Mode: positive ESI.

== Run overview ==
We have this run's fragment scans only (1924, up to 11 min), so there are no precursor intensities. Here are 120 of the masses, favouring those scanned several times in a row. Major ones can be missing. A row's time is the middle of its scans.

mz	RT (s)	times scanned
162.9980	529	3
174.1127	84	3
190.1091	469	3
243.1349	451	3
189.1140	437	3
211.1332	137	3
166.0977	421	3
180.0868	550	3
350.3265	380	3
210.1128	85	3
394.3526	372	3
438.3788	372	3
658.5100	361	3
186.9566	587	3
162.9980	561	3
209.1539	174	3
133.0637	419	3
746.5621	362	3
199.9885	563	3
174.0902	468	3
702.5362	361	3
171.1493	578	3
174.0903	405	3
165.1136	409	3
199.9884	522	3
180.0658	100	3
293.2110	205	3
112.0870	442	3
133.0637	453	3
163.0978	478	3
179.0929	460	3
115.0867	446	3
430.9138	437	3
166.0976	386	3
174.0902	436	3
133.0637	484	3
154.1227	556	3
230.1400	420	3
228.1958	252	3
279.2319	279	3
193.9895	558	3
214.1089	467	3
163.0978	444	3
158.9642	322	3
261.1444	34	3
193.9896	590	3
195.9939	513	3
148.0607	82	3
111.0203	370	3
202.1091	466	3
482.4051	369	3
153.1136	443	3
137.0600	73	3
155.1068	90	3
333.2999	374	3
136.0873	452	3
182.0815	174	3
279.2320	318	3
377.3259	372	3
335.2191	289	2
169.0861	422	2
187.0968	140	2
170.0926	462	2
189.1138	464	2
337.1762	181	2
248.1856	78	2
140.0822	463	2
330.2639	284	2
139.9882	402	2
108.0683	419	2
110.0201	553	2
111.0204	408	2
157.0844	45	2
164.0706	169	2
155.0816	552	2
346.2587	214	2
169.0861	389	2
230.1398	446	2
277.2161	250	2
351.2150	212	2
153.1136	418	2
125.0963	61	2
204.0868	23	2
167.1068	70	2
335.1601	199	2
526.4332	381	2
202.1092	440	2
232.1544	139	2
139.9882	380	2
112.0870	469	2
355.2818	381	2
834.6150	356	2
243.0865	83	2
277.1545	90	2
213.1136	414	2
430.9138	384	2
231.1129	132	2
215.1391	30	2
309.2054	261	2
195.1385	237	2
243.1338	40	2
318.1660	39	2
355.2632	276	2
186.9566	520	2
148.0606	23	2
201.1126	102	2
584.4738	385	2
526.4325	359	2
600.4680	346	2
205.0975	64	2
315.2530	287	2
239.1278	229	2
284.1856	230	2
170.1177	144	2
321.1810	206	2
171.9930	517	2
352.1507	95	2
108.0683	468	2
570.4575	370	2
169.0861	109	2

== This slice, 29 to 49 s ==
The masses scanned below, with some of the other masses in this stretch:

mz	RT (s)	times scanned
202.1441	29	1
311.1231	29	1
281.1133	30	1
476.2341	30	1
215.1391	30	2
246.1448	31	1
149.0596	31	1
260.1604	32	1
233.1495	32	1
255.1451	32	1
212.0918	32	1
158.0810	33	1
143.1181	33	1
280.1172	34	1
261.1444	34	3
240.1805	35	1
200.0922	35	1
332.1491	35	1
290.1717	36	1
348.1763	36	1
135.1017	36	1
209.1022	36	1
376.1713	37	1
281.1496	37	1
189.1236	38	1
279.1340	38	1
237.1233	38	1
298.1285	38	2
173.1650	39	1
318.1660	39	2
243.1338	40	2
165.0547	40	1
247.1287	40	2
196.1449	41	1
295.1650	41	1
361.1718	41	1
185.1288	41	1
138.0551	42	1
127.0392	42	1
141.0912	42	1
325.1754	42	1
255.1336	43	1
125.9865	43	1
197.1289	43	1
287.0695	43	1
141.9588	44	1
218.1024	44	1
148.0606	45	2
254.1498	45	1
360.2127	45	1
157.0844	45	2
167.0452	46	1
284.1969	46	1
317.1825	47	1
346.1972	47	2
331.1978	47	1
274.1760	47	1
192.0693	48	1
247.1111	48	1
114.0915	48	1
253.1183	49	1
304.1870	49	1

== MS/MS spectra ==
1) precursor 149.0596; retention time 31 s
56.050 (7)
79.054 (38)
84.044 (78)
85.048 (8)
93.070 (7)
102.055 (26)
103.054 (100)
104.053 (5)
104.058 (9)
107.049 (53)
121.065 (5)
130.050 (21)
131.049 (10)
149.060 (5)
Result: Likely formula C9H8O2 ([M+H]+, ion C9H9O2+).
Peak formulas, by exact mass: 79.054 C6H7+ (loss of C3H2O2); 93.070 C7H9+ (loss of C2O2); 103.054 C8H7+ (loss of CH2O2); 107.049 C7H7O+ (loss of C2H2O); 121.065 C8H9O+ (loss of CO); 131.049 C9H7O+ (loss of H2O); 149.060 precursor

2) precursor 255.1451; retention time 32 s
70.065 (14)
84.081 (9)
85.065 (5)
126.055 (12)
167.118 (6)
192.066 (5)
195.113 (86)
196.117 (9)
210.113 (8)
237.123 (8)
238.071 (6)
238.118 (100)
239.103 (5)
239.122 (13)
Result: Ion formula C11H19N4O3+; adduct and structure open.
Peak formulas, by exact mass: 70.065 C4H8N+; 84.081 C5H10N+; 85.065 C5H9O+; 126.055 C6H8NO2+; 167.118 C9H15N2O+ (loss of C2H4N2O2); 195.113 C10H15N2O2+ (loss of CH4N2O); 238.118 C11H16N3O3+ (loss of NH3)

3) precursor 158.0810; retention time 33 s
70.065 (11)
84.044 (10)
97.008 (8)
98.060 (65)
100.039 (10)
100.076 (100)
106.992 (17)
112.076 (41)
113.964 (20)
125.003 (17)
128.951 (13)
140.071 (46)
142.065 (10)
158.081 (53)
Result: Likely formula C7H11NO3 ([M+H]+, ion C7H12NO3+).
Candidates for C7H11NO3 [M+H]+, with the chance of each: N-acetylproline, CC(=O)N1CCCC1C(=O)O (14%); other (86%)
Peak formulas, by exact mass: 70.065 C4H8N+ (loss of C3H4O3); 84.044 C4H6NO+ (loss of C3H6O2); 98.060 C5H8NO+ (loss of C2H4O2); 100.039 C4H6NO2+ (loss of C3H6O); 100.076 C5H10NO+ (loss of C2H2O2); 112.076 C6H10NO+ (loss of CH2O2); 140.071 C7H10NO2+ (loss of H2O); 158.081 precursor

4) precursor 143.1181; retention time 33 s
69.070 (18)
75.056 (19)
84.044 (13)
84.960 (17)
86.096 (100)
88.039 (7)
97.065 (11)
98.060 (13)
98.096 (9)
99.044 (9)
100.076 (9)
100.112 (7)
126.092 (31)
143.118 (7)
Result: Ion formula C7H15N2O+; adduct and structure open. May be an in-source fragment.
Peak formulas, by exact mass: 69.070 C5H9+ (loss of C2H6N2O); 75.056 C2H7N2O+ (loss of C5H8); 84.044 C4H6NO+ (loss of C3H9N); 86.096 C5H12N+ (loss of C2H3NO); 97.065 C6H9O+ (loss of CH6N2); 98.060 C5H8NO+ (loss of C2H7N); 98.096 C6H12N+ (loss of CH3NO); 100.076 C5H10NO+ (loss of C2H5N); 100.112 C6H14N+ (loss of HNCO); 126.092 C7H12NO+ (loss of NH3); 143.118 precursor

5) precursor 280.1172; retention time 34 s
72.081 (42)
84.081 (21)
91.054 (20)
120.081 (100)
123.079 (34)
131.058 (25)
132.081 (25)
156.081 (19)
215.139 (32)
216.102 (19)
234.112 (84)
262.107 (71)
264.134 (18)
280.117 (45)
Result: Ion formula C14H18NO5+; adduct and structure open.
Peak formulas, by exact mass: 72.081 C4H10N+; 84.081 C5H10N+; 91.054 C7H7+; 120.081 C8H10N+; 132.081 C9H10N+; 156.081 C11H10N+; 216.102 C13H14NO2+ (loss of CH2O2 + H2O); 234.112 C13H16NO3+ (loss of CH2O2); 262.107 C14H16NO4+ (loss of H2O); 280.117 precursor

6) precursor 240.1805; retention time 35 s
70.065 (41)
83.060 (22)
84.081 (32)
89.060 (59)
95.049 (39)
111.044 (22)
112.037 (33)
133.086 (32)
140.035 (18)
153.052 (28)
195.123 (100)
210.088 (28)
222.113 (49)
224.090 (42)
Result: Ion formula C10H26NO5+; adduct and structure open. Likely class: Organooxygen compounds. A better scan would help confirm this.
Peak formulas, by exact mass: 89.060 C4H9O2+; 95.049 C6H7O+; 111.044 C6H7O2+; 195.123 C8H19O5+ (loss of C2H7N)

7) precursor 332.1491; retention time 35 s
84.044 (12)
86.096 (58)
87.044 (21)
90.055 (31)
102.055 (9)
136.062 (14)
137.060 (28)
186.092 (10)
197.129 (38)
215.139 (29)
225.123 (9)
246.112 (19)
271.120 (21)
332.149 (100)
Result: Ion formula probably C18H22NO5+. A better scan would help confirm this.
Peak formulas, by exact mass: 84.044 C4H6NO+; 86.096 C5H12N+; 87.044 C4H7O2+; 90.055 C3H8NO2+; 102.055 C4H8NO2+; 137.060 C8H9O2+; 186.092 C12H12NO+; 246.112 C14H16NO3+ (loss of C4H6O2); 271.120 C16H17NO3+•; 332.149 precursor

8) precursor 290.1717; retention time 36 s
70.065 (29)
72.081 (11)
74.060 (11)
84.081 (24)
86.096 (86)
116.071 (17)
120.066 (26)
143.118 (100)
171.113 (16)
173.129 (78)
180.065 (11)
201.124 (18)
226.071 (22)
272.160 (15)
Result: Likely formula C12H23N3O5 ([M+H]+, ion C12H24N3O5+).
Candidates for C12H23N3O5 [M+H]+, with the chance of each: Leu-Ser-Ala, CC(C)CC(N)C(=O)NC(CO)C(=O)NC(C)C(=O)O (8%); Ser-Leu-Ala, CC(C)CC(NC(=O)C(N)CO)C(=O)NC(C)C(=O)O (7%); Gly-Leu-Thr, CC(C)CC(NC(=O)CN)C(=O)NC(C(=O)O)C(C)O (6%); other (79%)
Peak formulas, by exact mass: 70.065 C4H8N+; 72.081 C4H10N+; 74.060 C3H8NO+; 84.081 C5H10N+; 86.096 C5H12N+; 116.071 C5H10NO2+; 120.066 C4H10NO3+; 143.118 C7H15N2O+; 171.113 C8H15N2O2+; 173.129 C8H17N2O2+; 180.065 C9H10NO3+; 201.124 C9H17N2O3+ (loss of C3H7NO2); 272.160 C12H22N3O4+ (loss of H2O)

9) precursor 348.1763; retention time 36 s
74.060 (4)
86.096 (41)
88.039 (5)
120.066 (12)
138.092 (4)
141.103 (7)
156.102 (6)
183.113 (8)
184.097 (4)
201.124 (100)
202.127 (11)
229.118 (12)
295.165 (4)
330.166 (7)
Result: Likely formula C14H25N3O7 ([M+H]+, ion C14H26N3O7+). Likely class: Polypeptides.
Candidates for C14H25N3O7 [M+H]+, with the chance of each: Asp-Leu-Thr, CC(C)CC(NC(=O)C(N)CC(=O)O)C(=O)NC(C(=O)O)C(C)O (13%); Asp-Ile-Thr, CCC(C)C(NC(=O)C(N)CC(=O)O)C(=O)NC(C(=O)O)C(C)O (7%); other (80%)
Peak formulas, by exact mass: 74.060 C3H8NO+; 86.096 C5H12N+; 88.039 C3H6NO2+; 120.066 C4H10NO3+; 141.103 C7H13N2O+; 156.102 C8H14NO2+; 183.113 C9H15N2O2+; 201.124 C9H17N2O3+; 229.118 C10H17N2O4+; 330.166 C14H24N3O6+ (loss of H2O)

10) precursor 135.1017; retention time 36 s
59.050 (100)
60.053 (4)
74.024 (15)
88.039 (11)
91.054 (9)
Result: Likely formula C6H14O3 ([M+H]+, ion C6H15O3+). Likely class: Organooxygen compounds.
Peak formulas, by exact mass: 59.050 C3H7O+ (loss of C3H8O2)

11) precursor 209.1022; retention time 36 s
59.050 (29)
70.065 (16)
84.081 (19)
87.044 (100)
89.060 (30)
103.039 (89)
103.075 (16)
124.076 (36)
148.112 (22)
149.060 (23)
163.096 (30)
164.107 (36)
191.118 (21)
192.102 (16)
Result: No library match. No formula scored well. Mass differences fit CH2O2 to 163.096. Low-mass fragments fit 124.076 C7H10NO+, 103.075 C5H11O2+, 103.039 C4H7O3+, 89.060 C4H9O2+, 87.044 C4H7O2+, 84.081 C5H10N+, 70.065 C4H8N+, 59.050 C3H7O+. Possible markers: 89.060 (polyethylene glycol unit), 84.081 (lysine or pipecolate immonium), 70.065 (proline immonium).

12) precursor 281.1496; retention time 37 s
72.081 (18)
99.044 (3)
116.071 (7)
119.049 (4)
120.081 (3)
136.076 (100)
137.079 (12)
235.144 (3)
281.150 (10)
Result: Tentatively Val-Tyr, CC(C)C(N)C(=O)NC(Cc1ccc(O)cc1)C(=O)O or a related isomer (C14H20N2O4, [M+H]+). Likely class: Carboxylic acids and derivatives.
Candidates for C14H20N2O4 [M+H]+, with the chance of each: Val-Tyr, CC(C)C(N)C(=O)NC(Cc1ccc(O)cc1)C(=O)O (22%); Tyrosyl-Valine, CC(C)C(NC(=O)C(N)Cc1ccc(O)cc1)C(=O)O (5%); other (73%)
Peak formulas, by exact mass: 72.081 C4H10N+; 116.071 C5H10NO2+; 119.049 C8H7O+; 136.076 C8H10NO+; 281.150 precursor

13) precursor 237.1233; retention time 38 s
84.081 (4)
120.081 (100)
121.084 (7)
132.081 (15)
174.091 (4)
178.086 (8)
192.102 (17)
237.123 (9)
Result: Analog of Phenylalanylvaline (CC(C)C(NC(=O)C(N)Cc1ccccc1)C(=O)O); mass difference -28.0313, -C2H4. So [M+H]+ of C12H16N2O3. Treat the relationship as a lead only.
Peak formulas, by exact mass: 84.081 C5H10N+; 120.081 C8H10N+; 237.123 precursor

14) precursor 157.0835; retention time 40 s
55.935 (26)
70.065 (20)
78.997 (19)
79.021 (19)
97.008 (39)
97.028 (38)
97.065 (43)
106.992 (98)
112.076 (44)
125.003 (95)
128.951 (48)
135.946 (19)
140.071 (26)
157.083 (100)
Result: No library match. No formula scored well. Low-mass fragments fit 112.076 C6H10NO+, 97.028 C5H5O2+.

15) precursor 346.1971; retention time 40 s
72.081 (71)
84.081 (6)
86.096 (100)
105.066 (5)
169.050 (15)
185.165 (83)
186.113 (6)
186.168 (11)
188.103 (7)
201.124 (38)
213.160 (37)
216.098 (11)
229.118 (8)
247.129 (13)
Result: Likely formula C15H27N3O6 ([M+H]+, ion C15H28N3O6+). Likely class: Polypeptides.
Candidates for C15H27N3O6 [M+H]+, with the chance of each: Val-Leu-Asp, CC(C)CC(NC(=O)C(N)C(C)C)C(=O)NC(CC(=O)O)C(=O)O (11%); Val-Ile-Asp, CCC(C)C(NC(=O)C(N)C(C)C)C(=O)NC(CC(=O)O)C(=O)O (5%); Leu-Val-Asp, CC(C)CC(N)C(=O)NC(C(=O)NC(CC(=O)O)C(=O)O)C(C)C (3%); other (81%)
Peak formulas, by exact mass: 72.081 C4H10N+; 84.081 C5H10N+; 86.096 C5H12N+; 105.066 C3H9N2O2+; 169.050 C8H9O4+; 185.165 C10H21N2O+; 186.113 C9H16NO3+; 188.103 C7H14N3O3+; 201.124 C9H17N2O3+; 213.160 C11H21N2O2+; 216.098 C8H14N3O4+; 229.118 C10H17N2O4+; 247.129 C10H19N2O5+ (loss of C5H9NO)

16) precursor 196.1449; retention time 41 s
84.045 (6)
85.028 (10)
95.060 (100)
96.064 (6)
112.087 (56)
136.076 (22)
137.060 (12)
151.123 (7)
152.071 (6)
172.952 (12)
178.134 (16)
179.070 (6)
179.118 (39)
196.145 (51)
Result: Likely formula C10H17N3O ([M+H]+, ion C10H18N3O+). Likely class: Fatty Acyls.
Peak formulas, by exact mass: 84.045 C4H6NO+; 95.060 C5H7N2+; 112.087 C5H10N3+ (loss of C5H8O); 136.076 C8H10NO+ (loss of C2H8N2); 151.123 C9H15N2+ (loss of CH3NO); 178.134 C10H16N3+ (loss of H2O); 179.118 C10H15N2O+ (loss of NH3); 196.145 precursor

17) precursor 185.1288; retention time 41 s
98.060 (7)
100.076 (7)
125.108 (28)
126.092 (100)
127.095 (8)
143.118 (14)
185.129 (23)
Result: Ion formula C9H17N2O2+; adduct and structure open.
Peak formulas, by exact mass: 98.060 C5H8NO+ (loss of C4H9NO); 100.076 C5H10NO+ (loss of C4H7NO); 125.108 C7H13N2+ (loss of C2H4O2); 126.092 C7H12NO+ (loss of C2H5NO); 143.118 C7H15N2O+ (loss of C2H2O); 185.129 precursor

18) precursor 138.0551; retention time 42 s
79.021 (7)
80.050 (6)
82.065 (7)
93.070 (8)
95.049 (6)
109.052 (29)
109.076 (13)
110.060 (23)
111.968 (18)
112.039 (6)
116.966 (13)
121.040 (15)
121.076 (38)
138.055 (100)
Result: Ion formula probably C7H8NO2+.

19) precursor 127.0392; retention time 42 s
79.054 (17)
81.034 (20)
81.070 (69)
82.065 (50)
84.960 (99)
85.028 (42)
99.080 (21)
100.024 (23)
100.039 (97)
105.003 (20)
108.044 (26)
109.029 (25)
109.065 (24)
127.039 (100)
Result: Ion formula probably C6H7O3+. A better scan would help confirm this. Much of the strong signal is not assigned to this ion.

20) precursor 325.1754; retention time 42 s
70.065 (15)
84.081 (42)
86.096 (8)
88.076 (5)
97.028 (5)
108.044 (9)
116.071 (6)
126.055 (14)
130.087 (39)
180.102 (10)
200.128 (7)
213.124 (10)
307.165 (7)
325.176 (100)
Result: Ion formula probably C16H25N2O5+.
Peak formulas, by exact mass: 70.065 C4H8N+; 84.081 C5H10N+; 86.096 C5H12N+; 88.076 C4H10NO+; 97.028 C5H5O2+; 108.044 C6H6NO+; 116.071 C5H10NO2+; 126.055 C6H8NO2+; 130.087 C6H12NO2+; 180.102 C10H14NO2+; 200.128 C10H18NO3+; 213.124 C10H17N2O3+; 307.165 C16H23N2O4+ (loss of H2O); 325.176 precursor

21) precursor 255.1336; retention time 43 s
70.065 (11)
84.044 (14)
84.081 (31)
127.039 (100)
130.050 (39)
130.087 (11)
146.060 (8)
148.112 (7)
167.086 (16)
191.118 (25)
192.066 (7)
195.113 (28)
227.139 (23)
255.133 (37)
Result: Ion formula C12H19N2O4+; adduct and structure open.
Peak formulas, by exact mass: 70.065 C4H8N+; 84.044 C4H6NO+; 84.081 C5H10N+; 127.039 C6H7O3+; 130.050 C5H8NO3+; 130.087 C6H12NO2+; 146.060 C9H8NO+; 148.112 C10H14N+; 191.118 C11H15N2O+ (loss of CH2O2 + H2O); 192.066 C10H10NO3+; 195.113 C10H15N2O2+ (loss of C2H4O2); 227.139 C11H19N2O3+ (loss of CO); 255.133 precursor

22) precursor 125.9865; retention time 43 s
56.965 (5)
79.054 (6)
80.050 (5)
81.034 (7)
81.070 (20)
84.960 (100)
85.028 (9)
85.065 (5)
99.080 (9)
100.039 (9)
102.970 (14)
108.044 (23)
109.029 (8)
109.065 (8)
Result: Reads as calcium adduct ion (CaC3H4NO2+).

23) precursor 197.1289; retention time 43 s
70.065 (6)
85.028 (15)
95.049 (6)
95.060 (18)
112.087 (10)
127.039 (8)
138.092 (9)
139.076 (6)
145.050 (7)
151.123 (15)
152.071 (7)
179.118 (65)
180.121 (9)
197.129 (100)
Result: Precursor ion composition C10H17N2O2+; no structure assigned.
Peak formulas, by exact mass: 70.065 C4H8N+; 85.028 C4H5O2+; 95.049 C6H7O+; 95.060 C5H7N2+; 138.092 C8H12NO+ (loss of C2H5NO); 139.076 C8H11O2+ (loss of C2H6N2); 151.123 C9H15N2+ (loss of CH2O2); 152.071 C8H10NO2+ (loss of C2H7N); 179.118 C10H15N2O+ (loss of H2O); 197.129 precursor

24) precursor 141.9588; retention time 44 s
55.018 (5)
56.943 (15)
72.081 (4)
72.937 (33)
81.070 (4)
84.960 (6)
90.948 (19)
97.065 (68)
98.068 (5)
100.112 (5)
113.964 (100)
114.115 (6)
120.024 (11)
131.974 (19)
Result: Reads as iron adduct ion (FeC3H4NO2+).

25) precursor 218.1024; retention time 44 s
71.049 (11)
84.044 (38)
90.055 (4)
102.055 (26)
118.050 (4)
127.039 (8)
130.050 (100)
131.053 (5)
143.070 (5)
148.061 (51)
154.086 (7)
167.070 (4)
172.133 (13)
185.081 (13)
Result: Likely formula C9H15NO5 ([M+H]+, ion C9H16NO5+). Likely class: Carboxylic acids and derivatives.
Candidates for C9H15NO5 [M+H]+, with the chance of each: 2-(butanoylamino)pentanedioic acid, CCCC(=O)NC(CCC(=O)O)C(=O)O (42%); other (58%)
Peak formulas, by exact mass: 71.049 C4H7O+; 84.044 C4H6NO+; 102.055 C4H8NO2+; 118.050 C4H8NO3+; 127.039 C6H7O3+ (loss of C3H9NO2); 130.050 C5H8NO3+ (loss of C4H8O2); 143.070 C7H11O3+ (loss of C2H5NO2); 148.061 C5H10NO4+ (loss of C4H6O); 154.086 C8H12NO2+ (loss of CH2O2 + H2O)

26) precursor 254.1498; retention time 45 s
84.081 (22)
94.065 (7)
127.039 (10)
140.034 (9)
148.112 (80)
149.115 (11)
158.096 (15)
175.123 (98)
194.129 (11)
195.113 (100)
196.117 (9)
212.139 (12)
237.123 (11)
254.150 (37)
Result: Ion formula probably C12H20N3O3+.
Peak formulas, by exact mass: 84.081 C5H10N+; 94.065 C6H8N+; 127.039 C6H7O3+; 140.034 C6H6NO3+; 148.112 C10H14N+; 158.096 C11H12N+; 175.123 C11H15N2+ (loss of CH5NO3); 194.129 C10H16N3O+ (loss of C2H4O2); 195.113 C10H15N2O2+ (loss of C2H5NO); 212.139 C10H18N3O2+ (loss of C2H2O); 237.123 C12H17N2O3+ (loss of NH3); 254.150 precursor

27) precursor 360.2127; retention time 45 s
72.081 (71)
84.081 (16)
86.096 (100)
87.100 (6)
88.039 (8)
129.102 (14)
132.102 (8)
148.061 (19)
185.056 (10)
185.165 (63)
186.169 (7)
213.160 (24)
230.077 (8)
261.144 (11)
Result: Likely formula C16H29N3O6 ([M+H]+, ion C16H30N3O6+). Likely class: Polypeptides.
Candidates for C16H29N3O6 [M+H]+, with the chance of each: Val-Ile-Glu, CCC(C)C(NC(=O)C(N)C(C)C)C(=O)NC(CCC(=O)O)C(=O)O (6%); Leu-Val-Glu, CC(C)CC(N)C(=O)NC(C(=O)NC(CCC(=O)O)C(=O)O)C(C)C (4%); Ile-Val-Glu, CCC(C)C(N)C(=O)NC(C(=O)NC(CCC(=O)O)C(=O)O)C(C)C (4%); other (86%)
Peak formulas, by exact mass: 72.081 C4H10N+; 84.081 C5H10N+; 86.096 C5H12N+; 88.039 C3H6NO2+; 129.102 C6H13N2O+; 132.102 C6H14NO2+; 148.061 C5H10NO4+; 185.056 C7H9N2O4+; 185.165 C10H21N2O+; 213.160 C11H21N2O2+; 230.077 C8H12N3O5+; 261.144 C11H21N2O5+ (loss of C5H9NO)

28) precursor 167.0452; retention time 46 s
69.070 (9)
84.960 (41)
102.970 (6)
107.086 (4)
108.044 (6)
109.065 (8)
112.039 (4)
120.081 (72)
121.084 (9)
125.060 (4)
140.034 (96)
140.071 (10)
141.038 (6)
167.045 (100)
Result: Likely formula C7H6N2O3 ([M+H]+, ion C7H7N2O3+).

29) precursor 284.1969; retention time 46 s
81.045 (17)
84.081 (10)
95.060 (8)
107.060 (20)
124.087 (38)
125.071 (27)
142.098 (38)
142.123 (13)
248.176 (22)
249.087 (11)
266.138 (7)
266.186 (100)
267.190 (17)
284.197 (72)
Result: Likely formula C14H25N3O3 ([M+H]+, ion C14H26N3O3+).
Candidates for C14H25N3O3 [M+H]+, with the chance of each: CCCCCC(O)CC(=O)NC(CO)Cc1cnc[nH]1 (in silico) (6%); O=C(CCCCCCCO)NC(CO)Cc1cnc[nH]1 (in silico) (3%); CCC(O)CCCCC(=O)NC(CO)Cc1cnc[nH]1 (in silico) (3%); other (88%)
Peak formulas, by exact mass: 81.045 C4H5N2+; 84.081 C5H10N+; 95.060 C5H7N2+; 107.060 C6H7N2+; 124.087 C6H10N3+; 125.071 C6H9N2O+; 142.098 C6H12N3O+; 142.123 C8H16NO+; 248.176 C14H22N3O+ (loss of 2 H2O); 266.186 C14H24N3O2+ (loss of H2O); 284.197 precursor

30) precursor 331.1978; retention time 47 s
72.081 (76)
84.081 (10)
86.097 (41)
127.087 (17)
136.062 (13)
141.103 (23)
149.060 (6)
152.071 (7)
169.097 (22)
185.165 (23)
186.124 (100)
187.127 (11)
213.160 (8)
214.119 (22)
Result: Tentatively Asn-Val-Val, CC(C)C(NC(=O)C(NC(=O)C(N)CC(N)=O)C(C)C)C(=O)O or a related isomer (C14H26N4O5, [M+H]+).
Candidates for C14H26N4O5 [M+H]+, with the chance of each: Asn-Val-Val, CC(C)C(NC(=O)C(NC(=O)C(N)CC(N)=O)C(C)C)C(=O)O (37%); other (63%)
Peak formulas, by exact mass: 72.081 C4H10N+; 84.081 C5H10N+; 86.097 C5H12N+; 127.087 C6H11N2O+; 141.103 C7H13N2O+; 149.060 C9H9O2+; 152.071 C8H10NO2+; 169.097 C8H13N2O2+; 185.165 C10H21N2O+; 186.124 C8H16N3O2+; 213.160 C11H21N2O2+; 214.119 C9H16N3O3+

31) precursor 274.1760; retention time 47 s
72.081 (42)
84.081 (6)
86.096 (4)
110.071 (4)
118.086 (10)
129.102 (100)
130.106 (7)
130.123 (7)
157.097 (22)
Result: Likely formula C12H23N3O4 ([M+H]+, ion C12H24N3O4+).
Candidates for C12H23N3O4 [M+H]+, with the chance of each: Gly-Val-Val, CC(C)C(NC(=O)C(NC(=O)CN)C(C)C)C(=O)O (45%); Val-Gly-Val, CC(C)C(N)C(=O)NCC(=O)NC(C(=O)O)C(C)C (5%); other (50%)
Peak formulas, by exact mass: 72.081 C4H10N+; 84.081 C5H10N+; 118.086 C5H12NO2+; 129.102 C6H13N2O+; 130.123 C7H16NO+; 157.097 C7H13N2O2+

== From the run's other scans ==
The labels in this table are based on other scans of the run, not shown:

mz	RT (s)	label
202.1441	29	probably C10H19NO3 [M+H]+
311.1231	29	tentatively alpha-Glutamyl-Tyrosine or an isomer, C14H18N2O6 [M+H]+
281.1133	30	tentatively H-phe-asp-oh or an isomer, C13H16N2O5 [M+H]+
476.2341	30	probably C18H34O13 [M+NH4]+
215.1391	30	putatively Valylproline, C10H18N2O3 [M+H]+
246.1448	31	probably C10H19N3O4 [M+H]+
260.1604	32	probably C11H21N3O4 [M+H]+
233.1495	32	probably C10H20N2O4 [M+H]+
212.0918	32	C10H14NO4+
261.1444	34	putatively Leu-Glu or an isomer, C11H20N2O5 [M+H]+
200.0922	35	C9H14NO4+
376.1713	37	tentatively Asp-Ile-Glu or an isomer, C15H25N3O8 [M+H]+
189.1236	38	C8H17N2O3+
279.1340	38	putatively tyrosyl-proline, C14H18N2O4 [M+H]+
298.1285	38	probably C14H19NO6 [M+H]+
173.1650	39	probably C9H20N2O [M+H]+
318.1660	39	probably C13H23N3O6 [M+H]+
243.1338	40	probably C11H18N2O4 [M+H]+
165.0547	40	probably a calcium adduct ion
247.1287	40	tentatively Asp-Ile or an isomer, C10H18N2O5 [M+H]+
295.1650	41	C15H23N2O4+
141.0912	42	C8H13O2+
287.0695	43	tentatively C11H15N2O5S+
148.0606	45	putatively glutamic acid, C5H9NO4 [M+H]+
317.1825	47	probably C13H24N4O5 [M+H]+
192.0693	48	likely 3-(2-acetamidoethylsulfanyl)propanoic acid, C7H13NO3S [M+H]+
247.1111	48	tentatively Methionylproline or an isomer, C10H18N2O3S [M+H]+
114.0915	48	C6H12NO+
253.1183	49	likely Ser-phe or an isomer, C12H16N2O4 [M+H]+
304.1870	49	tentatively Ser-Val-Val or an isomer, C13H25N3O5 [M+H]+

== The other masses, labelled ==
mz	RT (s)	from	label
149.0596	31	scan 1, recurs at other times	probably C9H8O2 [M+H]+ (perhaps background, or a peak's tail)
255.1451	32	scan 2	C11H19N4O3+
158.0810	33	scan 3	probably C7H11NO3 [M+H]+
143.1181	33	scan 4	C7H15N2O+
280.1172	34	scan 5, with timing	probably [M+H-H2O]+ of the molecule that gives 298.1285 (C14H19NO6)
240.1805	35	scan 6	probably C10H26NO5+
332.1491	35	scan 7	tentatively C18H22NO5+
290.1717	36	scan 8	probably C12H23N3O5 [M+H]+
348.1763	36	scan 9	probably C14H25N3O7 [M+H]+
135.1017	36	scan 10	probably C6H14O3 [M+H]+
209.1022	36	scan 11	no label
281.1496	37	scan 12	tentatively Val-Tyr or an isomer, C14H20N2O4 [M+H]+
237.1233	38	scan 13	probably C12H16N2O3 [M+H]+
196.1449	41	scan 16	probably C10H17N3O [M+H]+
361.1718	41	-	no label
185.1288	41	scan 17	C9H17N2O2+
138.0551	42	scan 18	tentatively C7H8NO2+
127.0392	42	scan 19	tentatively C6H7O3+ (the spectrum may be mixed)
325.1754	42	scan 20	tentatively C16H25N2O5+
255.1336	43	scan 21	C12H19N2O4+
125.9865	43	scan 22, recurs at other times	probably a calcium adduct ion (perhaps background, or a peak's tail)
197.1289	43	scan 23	C10H17N2O2+
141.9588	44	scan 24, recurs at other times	probably an iron adduct ion (perhaps background, or a peak's tail)
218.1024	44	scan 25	probably C9H15NO5 [M+H]+
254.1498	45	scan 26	tentatively C12H20N3O3+
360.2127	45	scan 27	probably C16H29N3O6 [M+H]+
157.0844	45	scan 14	no label
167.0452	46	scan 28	probably C7H6N2O3 [M+H]+
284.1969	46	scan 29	probably C14H25N3O3 [M+H]+
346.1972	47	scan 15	probably C15H27N3O6 [M+H]+
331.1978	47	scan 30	tentatively Asn-Val-Val or an isomer, C14H26N4O5 [M+H]+
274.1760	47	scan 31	probably C12H23N3O4 [M+H]+

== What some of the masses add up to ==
- At 38 s, 2 masses probably come from one molecule, C14H19NO6: 298.1285 [M+H]+ and 280.1172 [M+H-H2O]+.